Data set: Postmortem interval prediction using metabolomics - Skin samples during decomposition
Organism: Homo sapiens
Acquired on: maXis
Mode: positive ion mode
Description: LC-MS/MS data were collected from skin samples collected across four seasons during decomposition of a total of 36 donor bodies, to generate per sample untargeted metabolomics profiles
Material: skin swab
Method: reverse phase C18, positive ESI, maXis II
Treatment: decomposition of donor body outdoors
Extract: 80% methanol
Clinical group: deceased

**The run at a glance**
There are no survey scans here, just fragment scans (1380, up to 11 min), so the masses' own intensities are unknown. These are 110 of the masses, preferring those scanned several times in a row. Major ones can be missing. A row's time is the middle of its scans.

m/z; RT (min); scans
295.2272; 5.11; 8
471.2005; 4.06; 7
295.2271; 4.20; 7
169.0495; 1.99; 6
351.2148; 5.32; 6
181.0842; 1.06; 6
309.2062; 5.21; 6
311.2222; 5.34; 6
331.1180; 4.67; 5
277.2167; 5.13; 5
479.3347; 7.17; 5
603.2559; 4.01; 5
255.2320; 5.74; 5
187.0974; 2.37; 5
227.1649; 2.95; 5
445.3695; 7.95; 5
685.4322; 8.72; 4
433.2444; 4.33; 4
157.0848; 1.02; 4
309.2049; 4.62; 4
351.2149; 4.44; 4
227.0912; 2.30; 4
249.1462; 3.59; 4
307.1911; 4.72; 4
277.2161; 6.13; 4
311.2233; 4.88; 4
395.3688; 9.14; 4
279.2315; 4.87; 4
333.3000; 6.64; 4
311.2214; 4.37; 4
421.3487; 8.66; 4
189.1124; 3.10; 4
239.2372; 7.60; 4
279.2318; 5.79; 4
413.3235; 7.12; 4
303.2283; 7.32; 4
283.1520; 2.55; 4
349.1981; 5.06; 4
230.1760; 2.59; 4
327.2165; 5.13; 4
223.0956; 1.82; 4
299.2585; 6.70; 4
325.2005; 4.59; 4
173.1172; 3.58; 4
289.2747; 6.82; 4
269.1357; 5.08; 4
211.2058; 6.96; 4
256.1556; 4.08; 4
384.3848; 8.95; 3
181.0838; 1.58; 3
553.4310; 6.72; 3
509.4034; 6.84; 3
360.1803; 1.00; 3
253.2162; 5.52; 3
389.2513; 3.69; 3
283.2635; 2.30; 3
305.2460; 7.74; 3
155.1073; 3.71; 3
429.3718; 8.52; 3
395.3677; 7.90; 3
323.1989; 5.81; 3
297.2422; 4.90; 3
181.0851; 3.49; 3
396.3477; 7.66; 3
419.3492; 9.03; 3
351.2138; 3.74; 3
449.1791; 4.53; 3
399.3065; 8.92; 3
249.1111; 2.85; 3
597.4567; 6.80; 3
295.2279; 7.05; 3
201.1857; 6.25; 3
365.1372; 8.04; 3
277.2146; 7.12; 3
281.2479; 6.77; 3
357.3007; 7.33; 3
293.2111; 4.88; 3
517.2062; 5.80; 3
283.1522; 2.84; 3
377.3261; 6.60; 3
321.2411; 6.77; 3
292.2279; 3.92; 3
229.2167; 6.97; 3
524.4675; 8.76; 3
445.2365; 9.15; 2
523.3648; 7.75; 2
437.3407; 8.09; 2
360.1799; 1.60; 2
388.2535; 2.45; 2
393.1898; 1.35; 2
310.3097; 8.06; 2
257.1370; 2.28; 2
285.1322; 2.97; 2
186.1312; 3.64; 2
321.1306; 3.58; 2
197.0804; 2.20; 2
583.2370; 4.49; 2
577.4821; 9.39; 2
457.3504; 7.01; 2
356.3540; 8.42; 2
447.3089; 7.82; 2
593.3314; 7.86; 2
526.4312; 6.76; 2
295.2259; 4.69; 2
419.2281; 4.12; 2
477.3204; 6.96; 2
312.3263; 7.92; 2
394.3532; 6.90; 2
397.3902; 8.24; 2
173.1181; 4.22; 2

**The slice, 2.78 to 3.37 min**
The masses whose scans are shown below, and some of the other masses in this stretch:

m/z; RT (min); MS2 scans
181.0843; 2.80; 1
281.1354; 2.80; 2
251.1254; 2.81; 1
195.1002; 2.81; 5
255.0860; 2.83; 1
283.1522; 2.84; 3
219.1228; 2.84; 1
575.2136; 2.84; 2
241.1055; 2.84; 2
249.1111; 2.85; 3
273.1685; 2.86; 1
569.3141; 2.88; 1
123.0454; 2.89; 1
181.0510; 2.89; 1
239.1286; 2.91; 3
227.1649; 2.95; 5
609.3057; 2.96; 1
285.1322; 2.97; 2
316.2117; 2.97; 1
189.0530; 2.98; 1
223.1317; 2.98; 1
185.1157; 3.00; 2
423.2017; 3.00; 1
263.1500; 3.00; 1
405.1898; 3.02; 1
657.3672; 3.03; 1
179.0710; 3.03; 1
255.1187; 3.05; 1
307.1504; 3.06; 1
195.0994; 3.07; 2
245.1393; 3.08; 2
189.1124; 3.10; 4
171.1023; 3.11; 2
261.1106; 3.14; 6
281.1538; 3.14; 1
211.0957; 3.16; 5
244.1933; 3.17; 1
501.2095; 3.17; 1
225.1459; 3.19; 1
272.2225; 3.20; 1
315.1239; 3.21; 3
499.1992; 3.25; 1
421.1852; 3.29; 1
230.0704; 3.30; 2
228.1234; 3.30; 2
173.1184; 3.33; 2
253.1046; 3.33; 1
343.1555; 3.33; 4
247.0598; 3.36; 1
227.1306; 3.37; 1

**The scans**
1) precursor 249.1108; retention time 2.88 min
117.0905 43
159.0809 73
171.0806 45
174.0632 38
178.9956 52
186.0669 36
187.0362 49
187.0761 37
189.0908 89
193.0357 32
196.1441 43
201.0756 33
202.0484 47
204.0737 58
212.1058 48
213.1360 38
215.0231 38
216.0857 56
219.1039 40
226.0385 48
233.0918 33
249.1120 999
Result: Ion formula probably C14H17O4+.

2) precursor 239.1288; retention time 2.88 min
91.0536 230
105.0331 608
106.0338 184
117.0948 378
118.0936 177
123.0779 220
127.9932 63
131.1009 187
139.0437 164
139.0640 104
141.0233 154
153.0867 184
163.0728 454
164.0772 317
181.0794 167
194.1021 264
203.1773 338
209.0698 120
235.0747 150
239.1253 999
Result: Ion formula C13H19O4+; adduct and structure open. A better scan would help confirm this. Some main peaks are unassigned, so the spectrum may be mixed.

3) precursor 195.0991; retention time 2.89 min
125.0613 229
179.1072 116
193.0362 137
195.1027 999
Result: Ion formula probably C11H15O3+. A better scan would help confirm this.

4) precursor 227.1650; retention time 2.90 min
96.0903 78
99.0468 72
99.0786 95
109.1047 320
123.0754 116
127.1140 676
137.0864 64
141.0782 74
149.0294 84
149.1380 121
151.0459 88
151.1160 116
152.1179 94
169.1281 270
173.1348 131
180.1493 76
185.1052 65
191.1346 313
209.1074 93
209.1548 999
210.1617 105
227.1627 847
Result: Ion formula probably C13H23O3+.

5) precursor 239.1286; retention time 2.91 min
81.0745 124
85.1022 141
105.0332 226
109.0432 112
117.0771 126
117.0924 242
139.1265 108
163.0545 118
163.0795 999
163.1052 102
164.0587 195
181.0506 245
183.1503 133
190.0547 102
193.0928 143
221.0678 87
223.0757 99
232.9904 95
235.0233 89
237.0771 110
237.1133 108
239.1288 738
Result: Ion formula probably C13H19O4+. A better scan would help confirm this. Some main peaks are unassigned, so the spectrum may be mixed.

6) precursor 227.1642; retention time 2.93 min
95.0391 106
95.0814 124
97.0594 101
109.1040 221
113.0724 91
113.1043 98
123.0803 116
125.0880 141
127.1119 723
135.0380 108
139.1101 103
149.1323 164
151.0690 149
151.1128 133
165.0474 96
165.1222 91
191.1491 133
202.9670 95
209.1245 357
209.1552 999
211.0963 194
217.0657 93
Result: Ion formula probably C13H23O3+.
Peak assignments:
m/z 209.1552 C13H21O2+ loss of H2O
m/z 151.1128 C10H15O+ loss of C3H8O2
m/z 149.1323 C11H17+ loss of C2H6O3
m/z 139.1101 C9H15O+ loss of C4H8O2
m/z 127.1119 C8H15O+
m/z 123.0803 C8H11O+

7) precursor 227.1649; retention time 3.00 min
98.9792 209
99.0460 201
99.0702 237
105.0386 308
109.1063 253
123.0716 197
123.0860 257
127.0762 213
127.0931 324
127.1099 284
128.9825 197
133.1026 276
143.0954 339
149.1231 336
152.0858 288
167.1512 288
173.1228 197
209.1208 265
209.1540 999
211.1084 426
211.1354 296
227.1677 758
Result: Ion formula C13H23O3+; adduct and structure open. A better scan would help confirm this.

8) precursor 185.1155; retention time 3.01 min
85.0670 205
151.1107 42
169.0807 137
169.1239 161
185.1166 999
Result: Ion formula probably C10H17O3+. A better scan would help confirm this.

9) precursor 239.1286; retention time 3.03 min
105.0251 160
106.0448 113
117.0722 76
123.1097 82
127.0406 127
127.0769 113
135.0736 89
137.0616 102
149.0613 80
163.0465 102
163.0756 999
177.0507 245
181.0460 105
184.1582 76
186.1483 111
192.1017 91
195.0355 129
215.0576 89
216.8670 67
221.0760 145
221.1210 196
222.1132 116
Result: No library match. Tentative formulas, best first: C13H19O4+ 0.47. By mass alone: 127.0769 C7H11O2+.

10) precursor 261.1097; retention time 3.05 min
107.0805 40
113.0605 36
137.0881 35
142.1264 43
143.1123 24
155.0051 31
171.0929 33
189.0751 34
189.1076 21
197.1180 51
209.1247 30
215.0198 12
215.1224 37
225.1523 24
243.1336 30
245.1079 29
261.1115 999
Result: Ion formula probably C13H18NaO4+. Another ion of the same compound would help confirm this.

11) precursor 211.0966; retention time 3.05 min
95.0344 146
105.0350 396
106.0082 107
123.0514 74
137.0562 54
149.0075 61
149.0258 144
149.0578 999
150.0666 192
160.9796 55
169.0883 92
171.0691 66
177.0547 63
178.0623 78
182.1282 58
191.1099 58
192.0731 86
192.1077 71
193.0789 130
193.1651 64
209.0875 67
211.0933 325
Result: Ion formula C11H15O4+; adduct and structure open. A better scan would help confirm this.

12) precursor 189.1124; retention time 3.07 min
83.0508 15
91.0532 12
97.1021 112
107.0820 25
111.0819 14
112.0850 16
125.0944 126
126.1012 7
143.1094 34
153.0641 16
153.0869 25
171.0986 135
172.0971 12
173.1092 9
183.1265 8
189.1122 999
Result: Ion formula C9H17O4+; adduct and structure open. A better scan would help confirm this.
Peak assignments:
m/z 189.1122 C9H17O4+ precursor
m/z 125.0944 C8H13O+ loss of CH2O2 + H2O
m/z 111.0819 C7H11O+ loss of C2H6O3
m/z 97.1021 C7H13+ loss of C2H4O4
m/z 91.0532 C7H7+
m/z 83.0508 C5H7O+

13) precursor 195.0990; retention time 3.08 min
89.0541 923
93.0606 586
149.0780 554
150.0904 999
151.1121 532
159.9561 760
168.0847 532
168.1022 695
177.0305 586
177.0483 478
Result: Ion formula probably C11H15O3+. A better scan would help confirm this.

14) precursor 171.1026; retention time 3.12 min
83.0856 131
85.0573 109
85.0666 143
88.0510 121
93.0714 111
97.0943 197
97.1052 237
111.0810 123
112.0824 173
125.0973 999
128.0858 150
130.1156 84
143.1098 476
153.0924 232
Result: Ion formula C9H15O3+; adduct and structure open. A better scan would help confirm this.
Chance of each structure for C9H14O3 [M+H]+:
3-butyl-3-methyloxolane-2,5-dione, CCCCC1(C)CC(=O)OC1=O (0.05)
3,3,4,4-tetramethyloxane-2,6-dione, CC1(C)CC(=O)OC(=O)C1(C)C (0.04)
3-methyl-3-propyloxane-2,6-dione, CCCC1(C)CCC(=O)OC1=O (0.03)
other (0.88)
Peak assignments:
m/z 153.0924 C9H13O2+ loss of H2O
m/z 125.0973 C8H13O+ loss of CH2O2
m/z 111.0810 C7H11O+ loss of C2H4O2
m/z 93.0714 C7H9+ loss of C2H6O3
m/z 85.0666 C5H9O+ loss of C4H6O2
m/z 83.0856 C6H11+ loss of C3H4O3

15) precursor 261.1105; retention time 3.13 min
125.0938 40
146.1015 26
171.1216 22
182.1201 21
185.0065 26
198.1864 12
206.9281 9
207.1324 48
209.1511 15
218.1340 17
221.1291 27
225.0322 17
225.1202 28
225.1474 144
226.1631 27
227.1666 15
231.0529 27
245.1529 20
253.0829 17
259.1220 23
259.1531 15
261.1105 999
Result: Ion formula probably C13H18NaO4+. Another ion of the same compound would help confirm this.

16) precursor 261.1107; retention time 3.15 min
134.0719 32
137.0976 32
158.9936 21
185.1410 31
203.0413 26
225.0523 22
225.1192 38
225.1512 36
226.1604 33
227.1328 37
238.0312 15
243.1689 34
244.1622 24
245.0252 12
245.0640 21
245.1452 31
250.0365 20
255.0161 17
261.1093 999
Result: Ion formula probably C13H18NaO4+. Another ion of the same compound would help confirm this.

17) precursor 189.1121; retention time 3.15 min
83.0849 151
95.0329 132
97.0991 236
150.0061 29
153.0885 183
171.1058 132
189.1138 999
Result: Likely formula C9H16O4 ([M+H]+, ion C9H17O4+).

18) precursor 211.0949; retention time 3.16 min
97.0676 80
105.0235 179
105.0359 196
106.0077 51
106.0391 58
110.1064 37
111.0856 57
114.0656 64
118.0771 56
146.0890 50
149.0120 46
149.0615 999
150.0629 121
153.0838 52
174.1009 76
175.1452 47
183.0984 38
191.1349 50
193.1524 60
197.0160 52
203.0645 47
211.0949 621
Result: Ion formula C9H16NaO4+; adduct and structure open. Another ion of the same compound would help confirm this. Some main peaks are unassigned, so the spectrum may be mixed.

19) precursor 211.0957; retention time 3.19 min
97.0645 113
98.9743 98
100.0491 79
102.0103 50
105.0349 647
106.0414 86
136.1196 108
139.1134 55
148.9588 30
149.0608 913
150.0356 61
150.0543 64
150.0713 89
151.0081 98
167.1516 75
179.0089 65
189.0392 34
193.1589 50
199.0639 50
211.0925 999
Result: Ion formula probably C9H16NaO4+. Another ion of the same compound would help confirm this.

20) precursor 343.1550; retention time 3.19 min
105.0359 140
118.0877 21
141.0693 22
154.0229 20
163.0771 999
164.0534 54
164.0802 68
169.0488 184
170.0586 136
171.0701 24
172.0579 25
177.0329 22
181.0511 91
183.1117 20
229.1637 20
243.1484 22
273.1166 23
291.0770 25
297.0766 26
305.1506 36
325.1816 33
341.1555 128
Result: Tentatively Di(propylene glycol) dibenzoate, CC(COCC(C)OC(=O)c1ccccc1)OC(=O)c1ccccc1 (C20H22O5, [M+H]+).
Chance of each structure for C20H22O5 [M+H]+:
Di(propylene glycol) dibenzoate, CC(COCC(C)OC(=O)c1ccccc1)OC(=O)c1ccccc1 (0.54)
2-(2-benzoyloxypropoxy)propyl benzoate, CC(COC(=O)c1ccccc1)OCC(C)OC(=O)c1ccccc1 (0.04)
other (0.42)
Peak assignments:
m/z 181.0511 C9H9O4+
m/z 169.0488 C8H9O4+
m/z 163.0771 C10H11O2+

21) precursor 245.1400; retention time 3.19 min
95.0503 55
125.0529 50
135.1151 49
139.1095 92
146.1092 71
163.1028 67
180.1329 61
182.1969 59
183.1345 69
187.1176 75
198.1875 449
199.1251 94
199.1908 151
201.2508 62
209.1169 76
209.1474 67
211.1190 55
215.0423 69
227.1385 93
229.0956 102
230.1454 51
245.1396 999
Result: Ion formula probably C12H21O5+. A better scan would help confirm this.

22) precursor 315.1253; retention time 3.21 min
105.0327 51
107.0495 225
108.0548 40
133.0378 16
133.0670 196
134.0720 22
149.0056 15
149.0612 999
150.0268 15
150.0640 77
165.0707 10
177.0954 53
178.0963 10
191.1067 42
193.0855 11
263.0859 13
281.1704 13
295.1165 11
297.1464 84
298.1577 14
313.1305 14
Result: Likely formula C18H18O5 ([M+H]+, ion C18H19O5+). A better scan would help confirm this.
Peak assignments:
m/z 191.1067 C12H15O2+
m/z 149.0612 C9H9O2+
m/z 107.0495 C7H7O+
m/z 105.0327 C7H5O+

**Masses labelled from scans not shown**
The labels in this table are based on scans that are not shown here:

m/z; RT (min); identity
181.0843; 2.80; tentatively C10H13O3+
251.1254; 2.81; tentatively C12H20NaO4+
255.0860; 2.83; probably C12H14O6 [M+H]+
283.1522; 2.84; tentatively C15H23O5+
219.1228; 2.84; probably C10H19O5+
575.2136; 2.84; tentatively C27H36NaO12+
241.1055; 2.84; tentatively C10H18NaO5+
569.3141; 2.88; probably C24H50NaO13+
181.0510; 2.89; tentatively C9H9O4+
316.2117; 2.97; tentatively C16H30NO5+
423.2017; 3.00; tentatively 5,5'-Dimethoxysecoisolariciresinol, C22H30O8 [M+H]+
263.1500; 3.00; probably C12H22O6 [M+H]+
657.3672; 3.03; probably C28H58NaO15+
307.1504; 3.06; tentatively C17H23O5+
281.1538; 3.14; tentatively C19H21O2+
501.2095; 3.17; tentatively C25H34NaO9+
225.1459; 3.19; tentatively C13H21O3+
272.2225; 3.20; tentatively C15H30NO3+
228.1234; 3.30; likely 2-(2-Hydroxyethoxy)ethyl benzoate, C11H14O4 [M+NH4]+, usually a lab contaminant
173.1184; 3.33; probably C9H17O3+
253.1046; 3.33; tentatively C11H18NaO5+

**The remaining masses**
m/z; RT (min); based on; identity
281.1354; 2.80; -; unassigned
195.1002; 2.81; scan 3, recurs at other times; tentatively C11H15O3+ (perhaps background, or a peak's tail)
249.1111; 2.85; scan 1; tentatively C14H17O4+
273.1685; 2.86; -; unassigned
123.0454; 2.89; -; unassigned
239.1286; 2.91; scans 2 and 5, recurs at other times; probably C13H19O4+ (the spectrum may be mixed) (perhaps background, or a peak's tail)
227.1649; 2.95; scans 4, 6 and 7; tentatively C13H23O3+
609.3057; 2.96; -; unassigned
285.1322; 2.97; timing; probably [M+Na]+ of the molecule that gives 263.1500 (C12H22O6)
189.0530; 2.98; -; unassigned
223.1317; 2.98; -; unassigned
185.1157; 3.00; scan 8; tentatively C10H17O3+
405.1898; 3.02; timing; probably [M+H-H2O]+ of the molecule that gives 423.2017 (tentatively 5,5'-Dimethoxysecoisolariciresinol)
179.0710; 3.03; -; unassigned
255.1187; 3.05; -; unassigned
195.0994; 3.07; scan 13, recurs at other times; tentatively C11H15O3+ (perhaps background, or a peak's tail)
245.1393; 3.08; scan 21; tentatively C12H21O5+
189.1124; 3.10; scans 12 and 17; probably C9H16O4 [M+H]+
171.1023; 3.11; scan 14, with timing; probably [M+H-H2O]+ of the molecule that gives 189.1124 (C9H16O4)
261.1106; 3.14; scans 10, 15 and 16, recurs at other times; tentatively C13H18NaO4+ (perhaps background, or a peak's tail)
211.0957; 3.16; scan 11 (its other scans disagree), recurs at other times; probably C11H15O4+ (perhaps background, or a peak's tail)
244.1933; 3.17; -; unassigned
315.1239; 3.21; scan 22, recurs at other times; probably C18H18O5 [M+H]+ (perhaps background, or a peak's tail)
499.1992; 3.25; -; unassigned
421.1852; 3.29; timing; probably [2M+H]+ of the molecule that gives 228.1234 (likely 2-(2-Hydroxyethoxy)ethyl benzoate), usually a lab contaminant
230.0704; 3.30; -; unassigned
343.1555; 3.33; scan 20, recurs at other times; tentatively Di(propylene glycol) dibenzoate, C20H22O5 [M+H]+, usually a lab contaminant (perhaps background, or a peak's tail)
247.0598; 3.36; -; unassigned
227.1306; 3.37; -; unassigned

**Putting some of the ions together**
- At 3.00 min, 2 masses probably come from one molecule, tentatively 5,5'-Dimethoxysecoisolariciresinol (C22H30O8): 423.2017 [M+H]+ and 405.1898 [M+H-H2O]+.
- At 3.00 min, 2 masses probably come from one molecule, C12H22O6: 263.1500 [M+H]+ and 285.1322 [M+Na]+.
- At 3.10 min, 2 masses probably come from one molecule, C9H16O4: 189.1124 [M+H]+ and 171.1023 [M+H-H2O]+.
- At 3.30 min, 2 masses probably come from one molecule, likely 2-(2-Hydroxyethoxy)ethyl benzoate (C11H14O4), usually a lab contaminant: 228.1234 [M+NH4]+ and 421.1852 [2M+H]+.